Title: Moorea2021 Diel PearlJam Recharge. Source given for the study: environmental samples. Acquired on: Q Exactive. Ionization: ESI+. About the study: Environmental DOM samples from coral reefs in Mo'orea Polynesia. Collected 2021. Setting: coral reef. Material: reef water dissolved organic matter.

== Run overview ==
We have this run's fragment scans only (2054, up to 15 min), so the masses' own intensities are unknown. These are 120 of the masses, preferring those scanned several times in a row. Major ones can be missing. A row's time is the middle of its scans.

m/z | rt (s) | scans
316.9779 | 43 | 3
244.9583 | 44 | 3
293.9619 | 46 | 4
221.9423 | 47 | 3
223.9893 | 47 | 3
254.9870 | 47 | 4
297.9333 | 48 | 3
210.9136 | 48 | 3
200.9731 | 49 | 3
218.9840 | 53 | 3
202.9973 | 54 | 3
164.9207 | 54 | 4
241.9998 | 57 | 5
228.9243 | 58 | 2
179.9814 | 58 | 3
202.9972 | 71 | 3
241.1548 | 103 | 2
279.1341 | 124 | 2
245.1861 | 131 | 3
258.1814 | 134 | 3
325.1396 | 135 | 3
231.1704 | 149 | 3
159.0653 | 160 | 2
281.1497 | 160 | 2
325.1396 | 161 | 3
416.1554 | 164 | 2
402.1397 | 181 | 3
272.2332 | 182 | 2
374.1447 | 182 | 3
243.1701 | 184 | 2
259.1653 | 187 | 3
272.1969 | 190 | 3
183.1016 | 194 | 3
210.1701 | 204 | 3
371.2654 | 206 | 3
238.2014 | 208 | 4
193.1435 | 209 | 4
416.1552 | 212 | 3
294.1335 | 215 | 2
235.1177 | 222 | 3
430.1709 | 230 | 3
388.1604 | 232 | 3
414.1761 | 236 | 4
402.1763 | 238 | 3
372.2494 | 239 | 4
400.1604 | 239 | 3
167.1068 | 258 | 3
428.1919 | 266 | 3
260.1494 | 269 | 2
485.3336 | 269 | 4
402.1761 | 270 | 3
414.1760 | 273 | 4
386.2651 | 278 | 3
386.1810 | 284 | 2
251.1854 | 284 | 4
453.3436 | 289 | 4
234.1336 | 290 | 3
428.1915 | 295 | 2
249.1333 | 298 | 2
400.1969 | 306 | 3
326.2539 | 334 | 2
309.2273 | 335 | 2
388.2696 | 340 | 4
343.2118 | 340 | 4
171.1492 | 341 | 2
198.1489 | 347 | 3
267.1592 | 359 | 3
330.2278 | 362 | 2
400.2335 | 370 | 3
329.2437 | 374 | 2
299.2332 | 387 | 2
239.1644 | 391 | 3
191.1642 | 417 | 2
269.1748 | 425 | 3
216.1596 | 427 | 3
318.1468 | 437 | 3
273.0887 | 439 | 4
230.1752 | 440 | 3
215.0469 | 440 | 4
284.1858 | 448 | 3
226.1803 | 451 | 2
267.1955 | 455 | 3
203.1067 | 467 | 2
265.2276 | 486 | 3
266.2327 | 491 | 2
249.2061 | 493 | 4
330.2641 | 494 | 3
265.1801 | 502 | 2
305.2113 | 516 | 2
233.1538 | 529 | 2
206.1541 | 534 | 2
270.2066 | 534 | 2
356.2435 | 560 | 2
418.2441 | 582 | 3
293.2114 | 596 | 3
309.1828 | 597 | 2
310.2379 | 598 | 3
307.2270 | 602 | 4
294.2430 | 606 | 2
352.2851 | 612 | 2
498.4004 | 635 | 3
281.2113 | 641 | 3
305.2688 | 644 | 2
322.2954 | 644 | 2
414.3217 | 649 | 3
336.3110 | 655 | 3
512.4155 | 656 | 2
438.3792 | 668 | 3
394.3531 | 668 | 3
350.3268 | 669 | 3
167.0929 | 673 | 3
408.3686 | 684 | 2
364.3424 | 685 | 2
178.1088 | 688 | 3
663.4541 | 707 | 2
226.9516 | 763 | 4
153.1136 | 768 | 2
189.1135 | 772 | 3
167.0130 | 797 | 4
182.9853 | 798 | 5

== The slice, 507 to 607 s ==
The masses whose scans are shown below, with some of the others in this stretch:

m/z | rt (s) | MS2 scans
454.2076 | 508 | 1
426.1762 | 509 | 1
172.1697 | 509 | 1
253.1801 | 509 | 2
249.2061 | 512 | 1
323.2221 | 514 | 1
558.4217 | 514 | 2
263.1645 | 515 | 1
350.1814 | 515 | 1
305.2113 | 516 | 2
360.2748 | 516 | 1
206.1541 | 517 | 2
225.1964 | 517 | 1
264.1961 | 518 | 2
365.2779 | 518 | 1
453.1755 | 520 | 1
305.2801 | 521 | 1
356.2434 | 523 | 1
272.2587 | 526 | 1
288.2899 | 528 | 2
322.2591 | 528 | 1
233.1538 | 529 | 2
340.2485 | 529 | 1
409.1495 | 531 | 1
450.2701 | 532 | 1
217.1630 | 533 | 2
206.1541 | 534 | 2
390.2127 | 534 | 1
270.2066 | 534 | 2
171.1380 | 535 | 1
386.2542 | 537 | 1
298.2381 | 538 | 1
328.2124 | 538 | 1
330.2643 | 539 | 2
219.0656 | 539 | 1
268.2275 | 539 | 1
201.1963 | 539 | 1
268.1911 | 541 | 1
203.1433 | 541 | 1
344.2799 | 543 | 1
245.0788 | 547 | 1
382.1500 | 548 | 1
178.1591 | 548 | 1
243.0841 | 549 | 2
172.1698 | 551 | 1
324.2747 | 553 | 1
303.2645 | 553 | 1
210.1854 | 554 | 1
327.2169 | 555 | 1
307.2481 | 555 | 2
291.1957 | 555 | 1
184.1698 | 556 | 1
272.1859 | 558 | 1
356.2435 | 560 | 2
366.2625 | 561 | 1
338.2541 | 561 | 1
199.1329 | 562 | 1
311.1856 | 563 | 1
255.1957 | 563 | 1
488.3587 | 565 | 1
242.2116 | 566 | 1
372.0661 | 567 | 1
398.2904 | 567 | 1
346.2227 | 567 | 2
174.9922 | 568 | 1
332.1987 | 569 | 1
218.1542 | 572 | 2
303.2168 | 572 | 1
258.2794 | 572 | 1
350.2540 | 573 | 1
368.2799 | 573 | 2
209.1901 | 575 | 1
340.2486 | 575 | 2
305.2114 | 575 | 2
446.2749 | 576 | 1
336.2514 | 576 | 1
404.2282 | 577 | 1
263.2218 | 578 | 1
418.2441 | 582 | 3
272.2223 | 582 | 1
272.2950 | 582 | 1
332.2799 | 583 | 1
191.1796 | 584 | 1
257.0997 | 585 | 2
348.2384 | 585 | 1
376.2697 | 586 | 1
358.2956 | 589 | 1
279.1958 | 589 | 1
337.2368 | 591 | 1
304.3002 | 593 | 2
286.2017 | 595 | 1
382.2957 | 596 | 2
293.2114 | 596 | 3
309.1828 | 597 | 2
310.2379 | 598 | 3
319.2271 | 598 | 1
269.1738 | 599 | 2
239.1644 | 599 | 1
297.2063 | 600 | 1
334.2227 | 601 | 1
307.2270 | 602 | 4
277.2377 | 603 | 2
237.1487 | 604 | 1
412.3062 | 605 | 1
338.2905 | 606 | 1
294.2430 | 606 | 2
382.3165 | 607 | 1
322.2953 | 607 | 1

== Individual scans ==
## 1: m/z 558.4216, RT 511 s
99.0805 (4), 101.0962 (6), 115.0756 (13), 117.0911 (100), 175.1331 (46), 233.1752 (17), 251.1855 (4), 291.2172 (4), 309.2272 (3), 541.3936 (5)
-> [M+NH4]+ of C27H56O10; best candidate, uncertain: PPG (9), CC(O)COC(C)COC(C)COC(C)COC(C)COC(C)COC(C)COC(C)COC(C)CO.
Assigned peaks: 99.0805 C6H11O+ | 101.0962 C6H13O+ | 115.0756 C6H11O2+ | 117.0911 C6H13O2+ | 175.1331 C9H19O3+ | 233.1752 C12H25O4+
Chance of each structure for C27H56O10 [M+NH4]+: PPG (9), CC(O)COC(C)COC(C)COC(C)COC(C)COC(C)COC(C)COC(C)COC(C)CO (0.67) | none of these (0.33)

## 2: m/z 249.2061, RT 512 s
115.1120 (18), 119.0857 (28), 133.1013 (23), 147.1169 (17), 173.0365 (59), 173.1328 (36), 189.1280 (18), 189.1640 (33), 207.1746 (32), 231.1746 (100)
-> Tentative composition C13H29O4+. This scan alone may not settle the call.

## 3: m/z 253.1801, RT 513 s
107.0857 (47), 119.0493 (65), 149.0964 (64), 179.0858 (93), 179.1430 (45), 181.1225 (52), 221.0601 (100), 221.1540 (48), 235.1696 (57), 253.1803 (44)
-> C15H25O3+; most likely C15H24O3 as [M+H]+. No structure assigned.
Assigned peaks: 107.0857 C8H11+ loss of C7H14O3 | 119.0493 C8H7O+ | 149.0964 C10H13O+ loss of C5H12O2 | 179.1430 C12H19O+ loss of C3H6O2 | 181.1225 C11H17O2+ loss of C4H8O | 221.1540 C14H21O2+ loss of CH4O | 235.1696 C15H23O2+ loss of H2O | 253.1803 C15H25O3+ (precursor)

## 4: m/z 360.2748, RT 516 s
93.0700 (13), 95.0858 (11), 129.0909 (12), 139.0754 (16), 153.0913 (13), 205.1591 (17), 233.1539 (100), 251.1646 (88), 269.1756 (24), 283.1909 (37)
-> Tentative composition C19H38NO5+. This ion alone may not settle the call. Much of the strong signal is not assigned to this ion.

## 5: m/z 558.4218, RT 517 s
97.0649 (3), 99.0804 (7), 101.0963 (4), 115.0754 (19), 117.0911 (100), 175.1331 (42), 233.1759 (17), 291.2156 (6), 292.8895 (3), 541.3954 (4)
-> [M+NH4]+ of C27H56O10; best candidate, uncertain: PPG (9), CC(O)COC(C)COC(C)COC(C)COC(C)COC(C)COC(C)COC(C)COC(C)CO.
Assigned peaks: 99.0804 C6H11O+ | 115.0754 C6H11O2+ | 117.0911 C6H13O2+ | 175.1331 C9H19O3+ | 233.1759 C12H25O4+
Chance of each structure for C27H56O10 [M+NH4]+: PPG (9), CC(O)COC(C)COC(C)COC(C)COC(C)COC(C)COC(C)COC(C)COC(C)CO (0.67) | none of these (0.33)

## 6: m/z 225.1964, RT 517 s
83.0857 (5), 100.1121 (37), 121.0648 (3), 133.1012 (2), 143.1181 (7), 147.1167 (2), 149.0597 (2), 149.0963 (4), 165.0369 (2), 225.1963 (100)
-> [M+H]+ of C13H24N2O; best candidate, uncertain: Dicyclohexylurea, O=C(NC1CCCCC1)NC1CCCCC1.
Assigned peaks: 83.0857 C6H11+ loss of C7H14N2O | 100.1121 C6H14N+ loss of C7H11NO | 121.0648 C8H9O+ | 133.1012 C10H13+ | 143.1181 C7H15N2O+ loss of C6H10 | 147.1167 C11H15+ | 225.1963 C13H25N2O+ (precursor)
Chance of each structure for C13H24N2O [M+H]+: Dicyclohexylurea, O=C(NC1CCCCC1)NC1CCCCC1 (0.70) | none of these (0.30)

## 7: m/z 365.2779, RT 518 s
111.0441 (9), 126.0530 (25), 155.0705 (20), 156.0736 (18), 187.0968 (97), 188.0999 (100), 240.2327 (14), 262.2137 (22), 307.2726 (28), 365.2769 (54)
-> Tentative composition C19H38N2NaO3+. This scan alone may not settle the call.
Assigned peaks: 111.0441 C6H7O2+ | 126.0530 C4H9NNaO2+ | 155.0705 C8H11O3+ | 240.2327 C15H30NO+ loss of C4H8NNaO2 | 262.2137 C15H29NNaO+ loss of C4H9NO2 | 307.2726 C17H36N2NaO+ loss of C2H2O2 | 365.2769 C19H38N2NaO3+ (precursor)

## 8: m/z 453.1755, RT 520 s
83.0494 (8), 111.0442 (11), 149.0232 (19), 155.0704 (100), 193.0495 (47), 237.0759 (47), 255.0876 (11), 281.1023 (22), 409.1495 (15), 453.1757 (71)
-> Tentative composition C22H29O10+.
Assigned peaks: 83.0494 C5H7O+ | 111.0442 C6H7O2+ | 149.0232 C8H5O3+ | 155.0704 C8H11O3+ | 193.0495 C10H9O4+ | 237.0759 C12H13O5+ | 281.1023 C14H17O6+ loss of C8H12O4 | 409.1495 C20H25O9+ loss of C2H4O | 453.1757 C22H29O10+ (precursor)

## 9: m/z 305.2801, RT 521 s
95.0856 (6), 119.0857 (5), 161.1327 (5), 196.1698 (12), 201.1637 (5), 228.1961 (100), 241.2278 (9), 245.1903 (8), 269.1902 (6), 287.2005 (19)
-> Fragments with one fitting formula: 95.0856 C7H11+. Formula candidates: C16H37N2O3+ 0.13.

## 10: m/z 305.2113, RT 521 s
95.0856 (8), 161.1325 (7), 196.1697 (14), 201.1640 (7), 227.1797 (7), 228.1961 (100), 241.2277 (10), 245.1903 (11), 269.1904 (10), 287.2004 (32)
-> The ion is C19H29O3+. Much of the strong signal is not assigned to this ion.

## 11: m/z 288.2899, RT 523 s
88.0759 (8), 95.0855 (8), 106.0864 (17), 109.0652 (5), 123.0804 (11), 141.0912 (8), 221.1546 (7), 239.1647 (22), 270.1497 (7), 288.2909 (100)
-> Tentative composition C17H38NO2+.

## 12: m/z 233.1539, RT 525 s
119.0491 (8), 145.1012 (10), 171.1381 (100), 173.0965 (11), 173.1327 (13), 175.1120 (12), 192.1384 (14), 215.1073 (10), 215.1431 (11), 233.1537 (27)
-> The ion is C15H21O2+.

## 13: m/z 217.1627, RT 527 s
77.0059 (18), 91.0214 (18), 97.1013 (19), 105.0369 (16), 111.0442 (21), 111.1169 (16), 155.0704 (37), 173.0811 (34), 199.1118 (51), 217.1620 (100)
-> Tentative composition C12H25OS+. This spectrum alone may not be enough to confirm it.

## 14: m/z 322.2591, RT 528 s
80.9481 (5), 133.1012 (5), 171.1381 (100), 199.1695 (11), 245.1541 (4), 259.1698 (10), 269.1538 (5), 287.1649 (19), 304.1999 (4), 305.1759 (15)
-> [M+NH4]+ of C16H32O5; best candidate, uncertain: 2-[2-(2-ethoxyethoxy)ethoxy]ethyl octanoate, CCCCCCCC(=O)OCCOCCOCCOCC.
Assigned peaks: 133.1012 C10H13+ | 171.1381 C10H19O2+
Chance of each structure for C16H32O5 [M+NH4]+: 2-[2-(2-ethoxyethoxy)ethoxy]ethyl octanoate, CCCCCCCC(=O)OCCOCCOCCOCC (0.59) | 2-[2-(2-ethoxyethoxy)ethoxy]ethyl 2-ethylhexanoate, CCCCC(CC)C(=O)OCCOCCOCCOCC (0.07) | 2-[2-(2-hydroxyethoxy)ethoxy]ethyl decanoate, CCCCCCCCCC(=O)OCCOCCOCCO (0.04) | none of these (0.30)

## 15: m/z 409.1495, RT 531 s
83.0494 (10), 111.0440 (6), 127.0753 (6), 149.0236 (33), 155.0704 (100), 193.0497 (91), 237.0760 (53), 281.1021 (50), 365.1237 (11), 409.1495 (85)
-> [M+H]+ of C20H24O9; a weak lead is O=C1CCCCC(=O)OCCOC(=O)c2ccccc2C(=O)OCCOCCO1 or something close to it. Class: Carboxylic acids and derivatives.
Assigned peaks: 83.0494 C5H7O+ | 111.0440 C6H7O2+ | 127.0753 C7H11O2+ | 149.0236 C8H5O3+ | 155.0704 C8H11O3+ | 193.0497 C10H9O4+ | 237.0760 C12H13O5+ loss of C8H12O4 | 281.1021 C14H17O6+ loss of C6H8O3 | 365.1237 C18H21O8+ loss of C2H4O | 409.1495 C20H25O9+ (precursor)
Chance of each structure for C20H24O9 [M+H]+: O=C1CCCCC(=O)OCCOC(=O)c2ccccc2C(=O)OCCOCCO1 (0.13) | O=C1CCCCC(=O)OCCOC(=O)c2cccc(c2)C(=O)OCCOCCO1 (0.11) | none of these (0.76)

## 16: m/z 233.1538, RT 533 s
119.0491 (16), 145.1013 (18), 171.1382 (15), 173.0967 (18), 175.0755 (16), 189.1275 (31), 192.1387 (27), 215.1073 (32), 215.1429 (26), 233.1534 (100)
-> The ion is C15H21O2+.
Assigned peaks: 119.0491 C8H7O+ loss of C7H14O | 145.1013 C11H13+ loss of C4H8O2 | 173.0967 C12H13O+ loss of C3H8O | 175.0755 C11H11O2+ loss of C4H10 | 189.1275 C13H17O+ loss of C2H4O | 215.1429 C15H19O+ loss of H2O | 233.1534 C15H21O2+ (precursor)

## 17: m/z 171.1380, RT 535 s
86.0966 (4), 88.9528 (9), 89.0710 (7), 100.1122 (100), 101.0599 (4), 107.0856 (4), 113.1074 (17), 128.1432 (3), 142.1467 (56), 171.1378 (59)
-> C10H19O2+; most likely C10H18O2 as [M+H]+. No structure assigned. Much of the strong signal is not assigned to this ion.

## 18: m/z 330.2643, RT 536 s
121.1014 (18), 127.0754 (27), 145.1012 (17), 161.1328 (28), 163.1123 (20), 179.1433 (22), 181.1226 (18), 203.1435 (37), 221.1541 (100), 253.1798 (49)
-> Tentative composition C18H36NO4+.
Assigned peaks: 121.1014 C9H13+ | 127.0754 C7H11O2+ | 145.1012 C11H13+ | 161.1328 C12H17+ | 163.1123 C11H15O+ | 179.1433 C12H19O+ | 181.1226 C11H17O2+ | 253.1798 C15H25O3+

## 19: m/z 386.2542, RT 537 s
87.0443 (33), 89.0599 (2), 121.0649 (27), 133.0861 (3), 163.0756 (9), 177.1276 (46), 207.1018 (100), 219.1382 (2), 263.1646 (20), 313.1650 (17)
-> Likely Cc1cc(CCC(=O)OCCOCCOCCO)cc(C(C)(C)C)c1O (C20H32O6, [M+NH4]+).
Assigned peaks: 87.0443 C4H7O2+ | 121.0649 C8H9O+ | 163.0756 C10H11O2+ | 177.1276 C12H17O+ | 207.1018 C12H15O3+ | 313.1650 C16H25O6+ loss of C4H11N
Chance of each structure for C20H32O6 [M+NH4]+: Cc1cc(CCC(=O)OCCOCCOCCO)cc(C(C)(C)C)c1O (0.80) | none of these (0.20)

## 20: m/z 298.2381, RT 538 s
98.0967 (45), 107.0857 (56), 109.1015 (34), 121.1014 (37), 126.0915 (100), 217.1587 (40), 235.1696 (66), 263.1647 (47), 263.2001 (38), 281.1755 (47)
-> Tentative composition C17H32NO3+.
Assigned peaks: 107.0857 C8H11+ loss of C9H21NO3 | 109.1015 C8H13+ loss of C9H19NO3 | 121.1014 C9H13+ loss of C8H19NO3 | 217.1587 C15H21O+ | 235.1696 C15H23O2+ | 263.2001 C17H27O2+ loss of H2O + NH3

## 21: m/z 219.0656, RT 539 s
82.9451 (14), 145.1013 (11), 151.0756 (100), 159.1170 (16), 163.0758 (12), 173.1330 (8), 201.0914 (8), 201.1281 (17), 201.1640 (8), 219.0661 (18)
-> Tentative composition C12H11O4+. Possibly formed in the source.
Assigned peaks: 163.0758 C10H11O2+ loss of C2O2 | 219.0661 C12H11O4+ (precursor)

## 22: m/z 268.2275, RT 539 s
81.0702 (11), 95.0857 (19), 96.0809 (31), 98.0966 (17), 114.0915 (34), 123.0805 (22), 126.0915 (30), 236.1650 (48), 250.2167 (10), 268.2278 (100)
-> The ion is C16H30NO2+.
Assigned peaks: 81.0702 C6H9+ loss of C10H21NO2 | 95.0857 C7H11+ loss of C9H19NO2 | 96.0809 C6H10N+ loss of C10H20O2 | 98.0966 C6H12N+ loss of C10H18O2 | 114.0915 C6H12NO+ loss of C10H18O | 123.0805 C8H11O+ loss of C8H19NO | 126.0915 C7H12NO+ loss of C9H18O | 250.2167 C16H28NO+ loss of H2O | 268.2278 C16H30NO2+ (precursor)

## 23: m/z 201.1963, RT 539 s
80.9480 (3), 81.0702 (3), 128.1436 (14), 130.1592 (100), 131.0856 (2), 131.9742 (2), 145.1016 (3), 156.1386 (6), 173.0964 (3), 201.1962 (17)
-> C11H25N2O+; most likely C11H24N2O as [M+H]+. No structure assigned.
Assigned peaks: 128.1436 C8H18N+ loss of C3H7NO | 130.1592 C8H20N+ loss of C3H5NO | 156.1386 C9H18NO+ loss of C2H7N | 201.1962 C11H25N2O+ (precursor)

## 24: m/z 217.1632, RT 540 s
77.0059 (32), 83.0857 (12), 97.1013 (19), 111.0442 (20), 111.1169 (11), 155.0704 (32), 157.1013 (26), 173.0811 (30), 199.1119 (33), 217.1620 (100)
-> Fragments with one fitting formula: 111.1169 C8H15+, 97.1013 C7H13+, 83.0857 C6H11+.

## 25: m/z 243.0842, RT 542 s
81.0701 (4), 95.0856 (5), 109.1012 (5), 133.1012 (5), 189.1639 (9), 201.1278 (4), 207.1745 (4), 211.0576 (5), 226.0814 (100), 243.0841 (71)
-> C15H15OS+; most likely C15H14OS as [M+H]+. No structure assigned.
Assigned peaks: 81.0701 C6H9+ loss of C9H6OS | 95.0856 C7H11+ loss of C8H4OS | 211.0576 C14H11S+ loss of CH4O | 226.0814 C15H14S+• | 243.0841 C15H15OS+ (precursor)
Chance of each structure for C15H14OS [M+H]+: 9,9-dimethylthioxanthene 10-oxide, CC1(C)c2ccccc2S(=O)c2ccccc21 (0.10) | 2,7-dimethyl-9H-thioxanthene 10-oxide, Cc1ccc2c(c1)Cc1cc(C)ccc1S2=O (0.07) | 2-ethyl-8-methyldibenzothiophene 5-oxide, CCc1ccc2c(c1)-c1cc(C)ccc1S2=O (0.04) | 1,2-dimethyl-9H-thioxanthene 10-oxide, Cc1ccc2c(c1C)Cc1ccccc1S2=O (0.04) | none of these (0.75)

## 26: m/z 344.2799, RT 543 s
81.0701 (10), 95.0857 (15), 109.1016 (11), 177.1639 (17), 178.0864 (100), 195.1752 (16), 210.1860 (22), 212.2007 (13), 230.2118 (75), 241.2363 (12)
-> Tentative composition C19H38NO4+.
Assigned peaks: 81.0701 C6H9+ | 95.0857 C7H11+ | 109.1016 C8H13+ | 177.1639 C13H21+ | 195.1752 C13H23O+ loss of C6H15NO3 | 210.1860 C13H24NO+ loss of C6H14O3 | 212.2007 C13H26NO+ loss of C6H12O3 | 230.2118 C13H28NO2+ loss of C6H10O2

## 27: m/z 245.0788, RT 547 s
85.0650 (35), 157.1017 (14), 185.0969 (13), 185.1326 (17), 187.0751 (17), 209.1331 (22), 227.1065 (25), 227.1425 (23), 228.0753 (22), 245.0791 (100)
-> Tentative composition C12H14NaO4+. This scan alone may not settle the call.

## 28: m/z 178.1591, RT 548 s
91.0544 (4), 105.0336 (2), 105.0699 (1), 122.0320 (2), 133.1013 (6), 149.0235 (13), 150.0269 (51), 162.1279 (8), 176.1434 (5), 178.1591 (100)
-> The ion is C12H20N+.

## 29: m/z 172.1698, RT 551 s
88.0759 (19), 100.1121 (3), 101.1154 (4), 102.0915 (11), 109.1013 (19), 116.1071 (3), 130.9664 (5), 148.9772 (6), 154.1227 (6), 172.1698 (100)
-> C10H22NO+; most likely C10H21NO as [M+H]+. No structure assigned. This scan alone may not settle the call.
Assigned peaks: 88.0759 C4H10NO+ loss of C6H12 | 100.1121 C6H14N+ loss of C4H8O | 102.0915 C5H12NO+ loss of C5H10 | 109.1013 C8H13+ | 116.1071 C6H14NO+ loss of C4H8 | 172.1698 C10H22NO+ (precursor)
Chance of each structure for C10H21NO [M+H]+: Decanamide, CCCCCCCCCC(N)=O (0.11) | N,N-Dimethyloctanamide, CCCCCCCC(=O)N(C)C (0.06) | none of these (0.83)

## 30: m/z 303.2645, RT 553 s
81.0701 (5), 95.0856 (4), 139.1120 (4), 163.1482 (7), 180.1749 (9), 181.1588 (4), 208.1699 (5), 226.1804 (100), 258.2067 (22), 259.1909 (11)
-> Tentative composition C16H35N2O3+.
Assigned peaks: 81.0701 C6H9+ | 95.0856 C7H11+ | 139.1120 C9H15O+ | 163.1482 C12H19+ | 208.1699 C13H22NO+ | 226.1804 C13H24NO2+ | 258.2067 C14H28NO3+ loss of C2H7N

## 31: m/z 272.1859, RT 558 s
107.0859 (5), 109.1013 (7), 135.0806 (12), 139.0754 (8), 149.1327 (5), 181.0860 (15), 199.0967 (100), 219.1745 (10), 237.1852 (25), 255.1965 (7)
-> C14H26NO4+; most likely C14H22O4 as [M+NH4]+. No structure assigned.
Assigned peaks: 107.0859 C8H11+ loss of C6H15NO4 | 109.1013 C8H13+ loss of C6H13NO4 | 135.0806 C9H11O+ | 139.0754 C8H11O2+ loss of C6H15NO2 | 149.1327 C11H17+ loss of C3H9NO4 | 199.0967 C10H15O4+ loss of C4H11N

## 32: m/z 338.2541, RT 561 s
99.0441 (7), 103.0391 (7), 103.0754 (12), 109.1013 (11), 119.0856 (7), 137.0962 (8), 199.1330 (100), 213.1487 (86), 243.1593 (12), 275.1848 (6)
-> C16H36NO6+; most likely C16H32O6 as [M+NH4]+. No structure assigned. Much of the strong signal is not assigned to this ion.

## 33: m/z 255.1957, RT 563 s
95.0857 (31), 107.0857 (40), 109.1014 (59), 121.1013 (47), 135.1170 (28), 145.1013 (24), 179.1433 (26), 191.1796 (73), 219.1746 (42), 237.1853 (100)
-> The ion is C15H27O3+.
Assigned peaks: 95.0857 C7H11+ loss of C8H16O3 | 107.0857 C8H11+ loss of C7H16O3 | 109.1014 C8H13+ loss of C7H14O3 | 121.1013 C9H13+ loss of C6H14O3 | 135.1170 C10H15+ loss of C5H12O3 | 179.1433 C12H19O+ loss of C3H8O2 | 191.1796 C14H23+ loss of CH2O2 + H2O | 219.1746 C15H23O+ loss of 2 H2O | 237.1853 C15H25O2+ loss of H2O

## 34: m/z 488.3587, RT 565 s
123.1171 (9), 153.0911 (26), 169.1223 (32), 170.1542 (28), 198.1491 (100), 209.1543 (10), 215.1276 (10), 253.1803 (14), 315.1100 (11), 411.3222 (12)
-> The ion is C26H50NO7+. This scan alone may not settle the call.
Assigned peaks: 123.1171 C9H15+ | 153.0911 C9H13O2+ | 169.1223 C10H17O2+ | 170.1542 C10H20NO+ | 198.1491 C11H20NO2+ | 209.1543 C13H21O2+ | 215.1276 C11H19O4+ | 253.1803 C15H25O3+

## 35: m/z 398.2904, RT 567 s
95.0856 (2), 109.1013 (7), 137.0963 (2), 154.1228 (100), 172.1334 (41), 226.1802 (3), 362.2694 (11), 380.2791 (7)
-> C22H40NO5+; most likely C22H39NO5 as [M+H]+. No structure assigned.
Assigned peaks: 109.1013 C8H13+ | 154.1228 C9H16NO+ | 172.1334 C9H18NO2+ | 362.2694 C22H36NO3+ loss of 2 H2O | 380.2791 C22H38NO4+ loss of H2O
Chance of each structure for C22H39NO5 [M+H]+: O=C(O)CCCCCCCCCCCC(=O)NCC1(CC(=O)O)CCCCC1 (in silico) (0.10) | none of these (0.90)

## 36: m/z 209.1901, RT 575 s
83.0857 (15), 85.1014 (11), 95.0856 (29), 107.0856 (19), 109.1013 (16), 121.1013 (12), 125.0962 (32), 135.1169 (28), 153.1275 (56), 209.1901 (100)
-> The ion is C14H25O+.
Assigned peaks: 83.0857 C6H11+ loss of C8H14O | 85.1014 C6H13+ loss of C8H12O | 95.0856 C7H11+ loss of C7H14O | 107.0856 C8H11+ loss of C6H14O | 109.1013 C8H13+ loss of C6H12O | 121.1013 C9H13+ loss of C5H12O | 125.0962 C8H13O+ loss of C6H12 | 135.1169 C10H15+ loss of C4H10O | 153.1275 C10H17O+ loss of C4H8 | 209.1901 C14H25O+ (precursor)

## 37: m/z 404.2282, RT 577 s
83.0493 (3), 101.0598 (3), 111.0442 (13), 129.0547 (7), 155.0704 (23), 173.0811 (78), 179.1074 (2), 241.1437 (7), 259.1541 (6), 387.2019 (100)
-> C19H34NO8+; most likely C19H30O8 as [M+NH4]+. No structure assigned.
Assigned peaks: 111.0442 C6H7O2+ | 129.0547 C6H9O3+ | 155.0704 C8H11O3+ | 173.0811 C8H13O4+ | 241.1437 C13H21O4+ loss of C6H13NO4 | 259.1541 C13H23O5+ loss of C6H11NO3 | 387.2019 C19H31O8+ loss of NH3
Chance of each structure for C19H30O8 [M+NH4]+: CC1(C)COC(=O)CCCCC(=O)OCCOC(=O)CCCCC(=O)OC1 (0.43) | none of these (0.57)

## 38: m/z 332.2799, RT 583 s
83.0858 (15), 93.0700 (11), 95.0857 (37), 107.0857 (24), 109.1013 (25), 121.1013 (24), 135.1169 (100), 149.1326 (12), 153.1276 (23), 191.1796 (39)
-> The ion is C18H38NO4+.
Assigned peaks: 83.0858 C6H11+ | 93.0700 C7H9+ | 95.0857 C7H11+ | 107.0857 C8H11+ | 109.1013 C8H13+ | 121.1013 C9H13+ | 135.1169 C10H15+ | 149.1326 C11H17+ | 153.1276 C10H17O+

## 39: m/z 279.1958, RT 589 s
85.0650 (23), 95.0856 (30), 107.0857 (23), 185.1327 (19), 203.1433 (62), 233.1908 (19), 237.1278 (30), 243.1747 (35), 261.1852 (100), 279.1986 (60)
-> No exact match. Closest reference: 5-hydroxyculmorin, CC1(C)C(O)CCC2(C)C3C(O)CC2(C)C(O)C31 ([M+H-H2O]+ 237.1849), shifted by +42.0106 (+C2H2O). Ion formula C17H27O3+. The link is tentative.
Assigned peaks: 85.0650 C5H9O+ loss of C12H18O2 | 95.0856 C7H11+ loss of C10H16O3 | 107.0857 C8H11+ loss of C9H16O3 | 203.1433 C14H19O+ loss of C3H8O2 | 233.1908 C16H25O+ loss of CH2O2 | 243.1747 C17H23O+ loss of 2 H2O | 261.1852 C17H25O2+ loss of H2O | 279.1986 C17H27O3+ (precursor)

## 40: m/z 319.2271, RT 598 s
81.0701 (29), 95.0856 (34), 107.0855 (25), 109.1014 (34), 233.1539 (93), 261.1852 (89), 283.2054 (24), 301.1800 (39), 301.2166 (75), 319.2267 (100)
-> The ion is C20H31O3+.
Assigned peaks: 81.0701 C6H9+ | 95.0856 C7H11+ | 107.0855 C8H11+ | 109.1014 C8H13+ | 233.1539 C15H21O2+ loss of C5H10O | 261.1852 C17H25O2+ loss of C3H6O | 283.2054 C20H27O+ loss of 2 H2O | 301.2166 C20H29O2+ loss of H2O | 319.2267 C20H31O3+ (precursor)

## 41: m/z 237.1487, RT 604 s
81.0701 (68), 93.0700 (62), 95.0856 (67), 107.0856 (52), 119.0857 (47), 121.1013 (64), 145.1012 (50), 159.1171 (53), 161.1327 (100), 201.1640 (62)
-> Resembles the [M+H]+ spectrum of a known compound (CC1=CCC(C(C)(C)O)CCC(C)=CCCC(C(=O)O)=CCC1, m/z 321.2424); the precursor differs by -C6H12. So [M+H]+ of C14H20O3. Treat the relationship as a lead only.
Assigned peaks: 81.0701 C6H9+ loss of C8H12O3 | 93.0700 C7H9+ loss of C7H12O3 | 95.0856 C7H11+ loss of C7H10O3 | 107.0856 C8H11+ loss of C6H10O3 | 119.0857 C9H11+ loss of C5H10O3 | 121.1013 C9H13+ loss of C5H8O3 | 145.1012 C11H13+ loss of C3H8O3 | 159.1171 C12H15+ loss of C2H6O3 | 161.1327 C12H17+ loss of C2H4O3

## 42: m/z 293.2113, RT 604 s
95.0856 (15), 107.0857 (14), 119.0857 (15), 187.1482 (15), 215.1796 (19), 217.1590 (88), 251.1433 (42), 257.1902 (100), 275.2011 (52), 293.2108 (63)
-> The ion is C18H29O3+.
Assigned peaks: 95.0856 C7H11+ loss of C11H18O3 | 107.0857 C8H11+ loss of C10H18O3 | 119.0857 C9H11+ loss of C9H18O3 | 187.1482 C14H19+ loss of C4H10O3 | 215.1796 C16H23+ loss of C2H6O3 | 217.1590 C15H21O+ loss of C3H8O2 | 257.1902 C18H25O+ loss of 2 H2O | 275.2011 C18H27O2+ loss of H2O | 293.2108 C18H29O3+ (precursor)

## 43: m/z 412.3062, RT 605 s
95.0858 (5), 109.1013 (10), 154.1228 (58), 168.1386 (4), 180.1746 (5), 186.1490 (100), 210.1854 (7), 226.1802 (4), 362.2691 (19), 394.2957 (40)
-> C23H42NO5+; most likely C23H41NO5 as [M+H]+. No structure assigned.
Assigned peaks: 95.0858 C7H11+ | 109.1013 C8H13+ | 154.1228 C9H16NO+ | 168.1386 C10H18NO+ | 180.1746 C12H22N+ | 186.1490 C10H20NO2+ | 210.1854 C13H24NO+ | 226.1802 C13H24NO2+ loss of C10H18O3 | 362.2691 C22H36NO3+ | 394.2957 C23H40NO4+ loss of H2O

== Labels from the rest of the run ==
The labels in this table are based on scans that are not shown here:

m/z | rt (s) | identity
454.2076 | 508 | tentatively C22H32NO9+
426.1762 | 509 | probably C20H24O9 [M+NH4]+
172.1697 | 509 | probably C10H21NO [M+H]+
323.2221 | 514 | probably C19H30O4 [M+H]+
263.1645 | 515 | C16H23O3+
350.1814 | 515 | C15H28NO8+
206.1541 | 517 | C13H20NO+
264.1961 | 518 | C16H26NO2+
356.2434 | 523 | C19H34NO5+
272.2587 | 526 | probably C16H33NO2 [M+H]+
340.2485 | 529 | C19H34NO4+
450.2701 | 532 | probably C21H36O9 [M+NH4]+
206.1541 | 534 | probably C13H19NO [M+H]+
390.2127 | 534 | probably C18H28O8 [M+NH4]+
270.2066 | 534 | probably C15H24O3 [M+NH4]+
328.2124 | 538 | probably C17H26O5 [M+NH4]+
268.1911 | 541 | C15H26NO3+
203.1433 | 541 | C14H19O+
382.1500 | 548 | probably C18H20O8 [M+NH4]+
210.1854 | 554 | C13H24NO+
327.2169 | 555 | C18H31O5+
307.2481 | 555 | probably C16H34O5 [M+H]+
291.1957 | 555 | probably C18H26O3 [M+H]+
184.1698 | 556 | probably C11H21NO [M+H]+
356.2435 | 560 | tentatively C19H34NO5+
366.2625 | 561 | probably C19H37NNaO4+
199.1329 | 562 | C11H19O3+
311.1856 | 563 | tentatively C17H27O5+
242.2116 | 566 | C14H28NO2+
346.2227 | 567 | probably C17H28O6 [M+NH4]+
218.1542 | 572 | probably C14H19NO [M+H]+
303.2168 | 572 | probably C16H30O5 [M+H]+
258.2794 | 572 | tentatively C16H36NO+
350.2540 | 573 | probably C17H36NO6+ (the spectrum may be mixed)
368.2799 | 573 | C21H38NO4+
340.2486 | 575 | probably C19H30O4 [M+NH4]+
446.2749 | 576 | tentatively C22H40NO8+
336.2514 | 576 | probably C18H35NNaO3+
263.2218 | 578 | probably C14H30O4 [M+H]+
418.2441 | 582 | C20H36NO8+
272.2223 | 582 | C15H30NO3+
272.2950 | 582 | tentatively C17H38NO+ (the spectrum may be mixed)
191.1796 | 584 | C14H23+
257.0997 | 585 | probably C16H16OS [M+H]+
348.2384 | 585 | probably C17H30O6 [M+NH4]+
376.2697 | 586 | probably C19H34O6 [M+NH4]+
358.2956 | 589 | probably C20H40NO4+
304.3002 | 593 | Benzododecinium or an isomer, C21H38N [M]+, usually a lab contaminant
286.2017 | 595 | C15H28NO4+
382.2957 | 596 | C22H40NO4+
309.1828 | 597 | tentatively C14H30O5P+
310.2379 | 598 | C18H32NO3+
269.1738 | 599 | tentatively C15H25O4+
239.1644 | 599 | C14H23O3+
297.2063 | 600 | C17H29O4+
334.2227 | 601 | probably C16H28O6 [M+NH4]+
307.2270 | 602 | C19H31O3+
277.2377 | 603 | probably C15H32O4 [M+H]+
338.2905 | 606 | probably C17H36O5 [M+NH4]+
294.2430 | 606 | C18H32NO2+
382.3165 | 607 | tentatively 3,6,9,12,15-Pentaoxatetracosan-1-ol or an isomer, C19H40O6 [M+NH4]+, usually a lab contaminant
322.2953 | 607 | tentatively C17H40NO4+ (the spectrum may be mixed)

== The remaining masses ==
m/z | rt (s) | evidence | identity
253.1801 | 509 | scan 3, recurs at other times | probably C15H24O3 [M+H]+ (perhaps background, or a peak's tail)
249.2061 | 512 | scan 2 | tentatively C13H29O4+
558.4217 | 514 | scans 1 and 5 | tentatively PPG (9), C27H56O10 [M+NH4]+, usually a lab contaminant
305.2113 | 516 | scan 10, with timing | probably [M+H-H2O]+ of the molecule that gives 323.2221 (C19H30O4)
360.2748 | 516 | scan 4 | tentatively C19H38NO5+ (the spectrum may be mixed)
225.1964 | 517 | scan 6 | tentatively Dicyclohexylurea, C13H24N2O [M+H]+, usually a lab contaminant
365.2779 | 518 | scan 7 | tentatively C19H38N2NaO3+
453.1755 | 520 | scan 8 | tentatively C22H29O10+
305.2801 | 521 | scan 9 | no label
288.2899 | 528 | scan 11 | tentatively C17H38NO2+
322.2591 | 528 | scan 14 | tentatively 2-[2-(2-ethoxyethoxy)ethoxy]ethyl octanoate, C16H32O5 [M+NH4]+, usually a lab contaminant
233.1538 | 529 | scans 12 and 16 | probably C15H21O2+
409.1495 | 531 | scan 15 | tentatively O=C1CCCCC(=O)OCCOC(=O)c2ccccc2C(=O)OCCOCCO1 or an isomer, C20H24O9 [M+H]+, usually a lab contaminant
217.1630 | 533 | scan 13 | tentatively C12H25OS+
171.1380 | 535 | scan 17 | probably C10H18O2 [M+H]+ (the spectrum may be mixed)
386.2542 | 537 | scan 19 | likely Cc1cc(CCC(=O)OCCOCCOCCO)cc(C(C)(C)C)c1O, C20H32O6 [M+NH4]+, usually a lab contaminant
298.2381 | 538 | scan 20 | tentatively C17H32NO3+
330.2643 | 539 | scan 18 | tentatively C18H36NO4+
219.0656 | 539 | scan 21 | tentatively C12H11O4+
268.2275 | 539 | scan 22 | C16H30NO2+
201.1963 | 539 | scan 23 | probably C11H24N2O [M+H]+
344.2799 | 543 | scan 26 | tentatively C19H38NO4+
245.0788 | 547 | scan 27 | tentatively C12H14NaO4+
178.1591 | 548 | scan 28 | probably C12H20N+
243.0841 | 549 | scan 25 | probably C15H14OS [M+H]+
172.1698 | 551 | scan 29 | probably C10H21NO [M+H]+
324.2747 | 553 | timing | probably [M+NH4]+ of the molecule that gives 307.2481 (C16H34O5)
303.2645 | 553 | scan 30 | tentatively C16H35N2O3+
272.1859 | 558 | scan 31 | probably C14H22O4 [M+NH4]+
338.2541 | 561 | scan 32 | probably C16H32O6 [M+NH4]+ (the spectrum may be mixed)
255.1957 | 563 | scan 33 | C15H27O3+
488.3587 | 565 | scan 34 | probably C26H50NO7+
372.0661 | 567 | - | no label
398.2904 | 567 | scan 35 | probably C22H39NO5 [M+H]+
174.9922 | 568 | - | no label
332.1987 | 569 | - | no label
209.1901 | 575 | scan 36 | C14H25O+
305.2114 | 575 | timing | probably [M+H-H2O]+ of the molecule that gives 340.2486 (C19H30O4)
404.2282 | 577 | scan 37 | probably C19H30O8 [M+NH4]+
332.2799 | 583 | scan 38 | C18H38NO4+
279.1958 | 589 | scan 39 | C17H27O3+
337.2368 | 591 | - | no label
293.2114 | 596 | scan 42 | C18H29O3+
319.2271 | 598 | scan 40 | C20H31O3+
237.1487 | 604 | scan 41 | probably C14H20O3 [M+H]+
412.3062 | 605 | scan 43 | probably C23H41NO5 [M+H]+

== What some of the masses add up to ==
- At 514 s, 2 masses probably come from one molecule, C19H30O4: 323.2221 [M+H]+ and 305.2113 [M+H-H2O]+.
- At 555 s, 2 masses probably come from one molecule, C16H34O5: 307.2481 [M+H]+ and 324.2747 [M+NH4]+.
- At 575 s, 2 masses probably come from one molecule, C19H30O4: 340.2486 [M+NH4]+ and 305.2114 [M+H-H2O]+.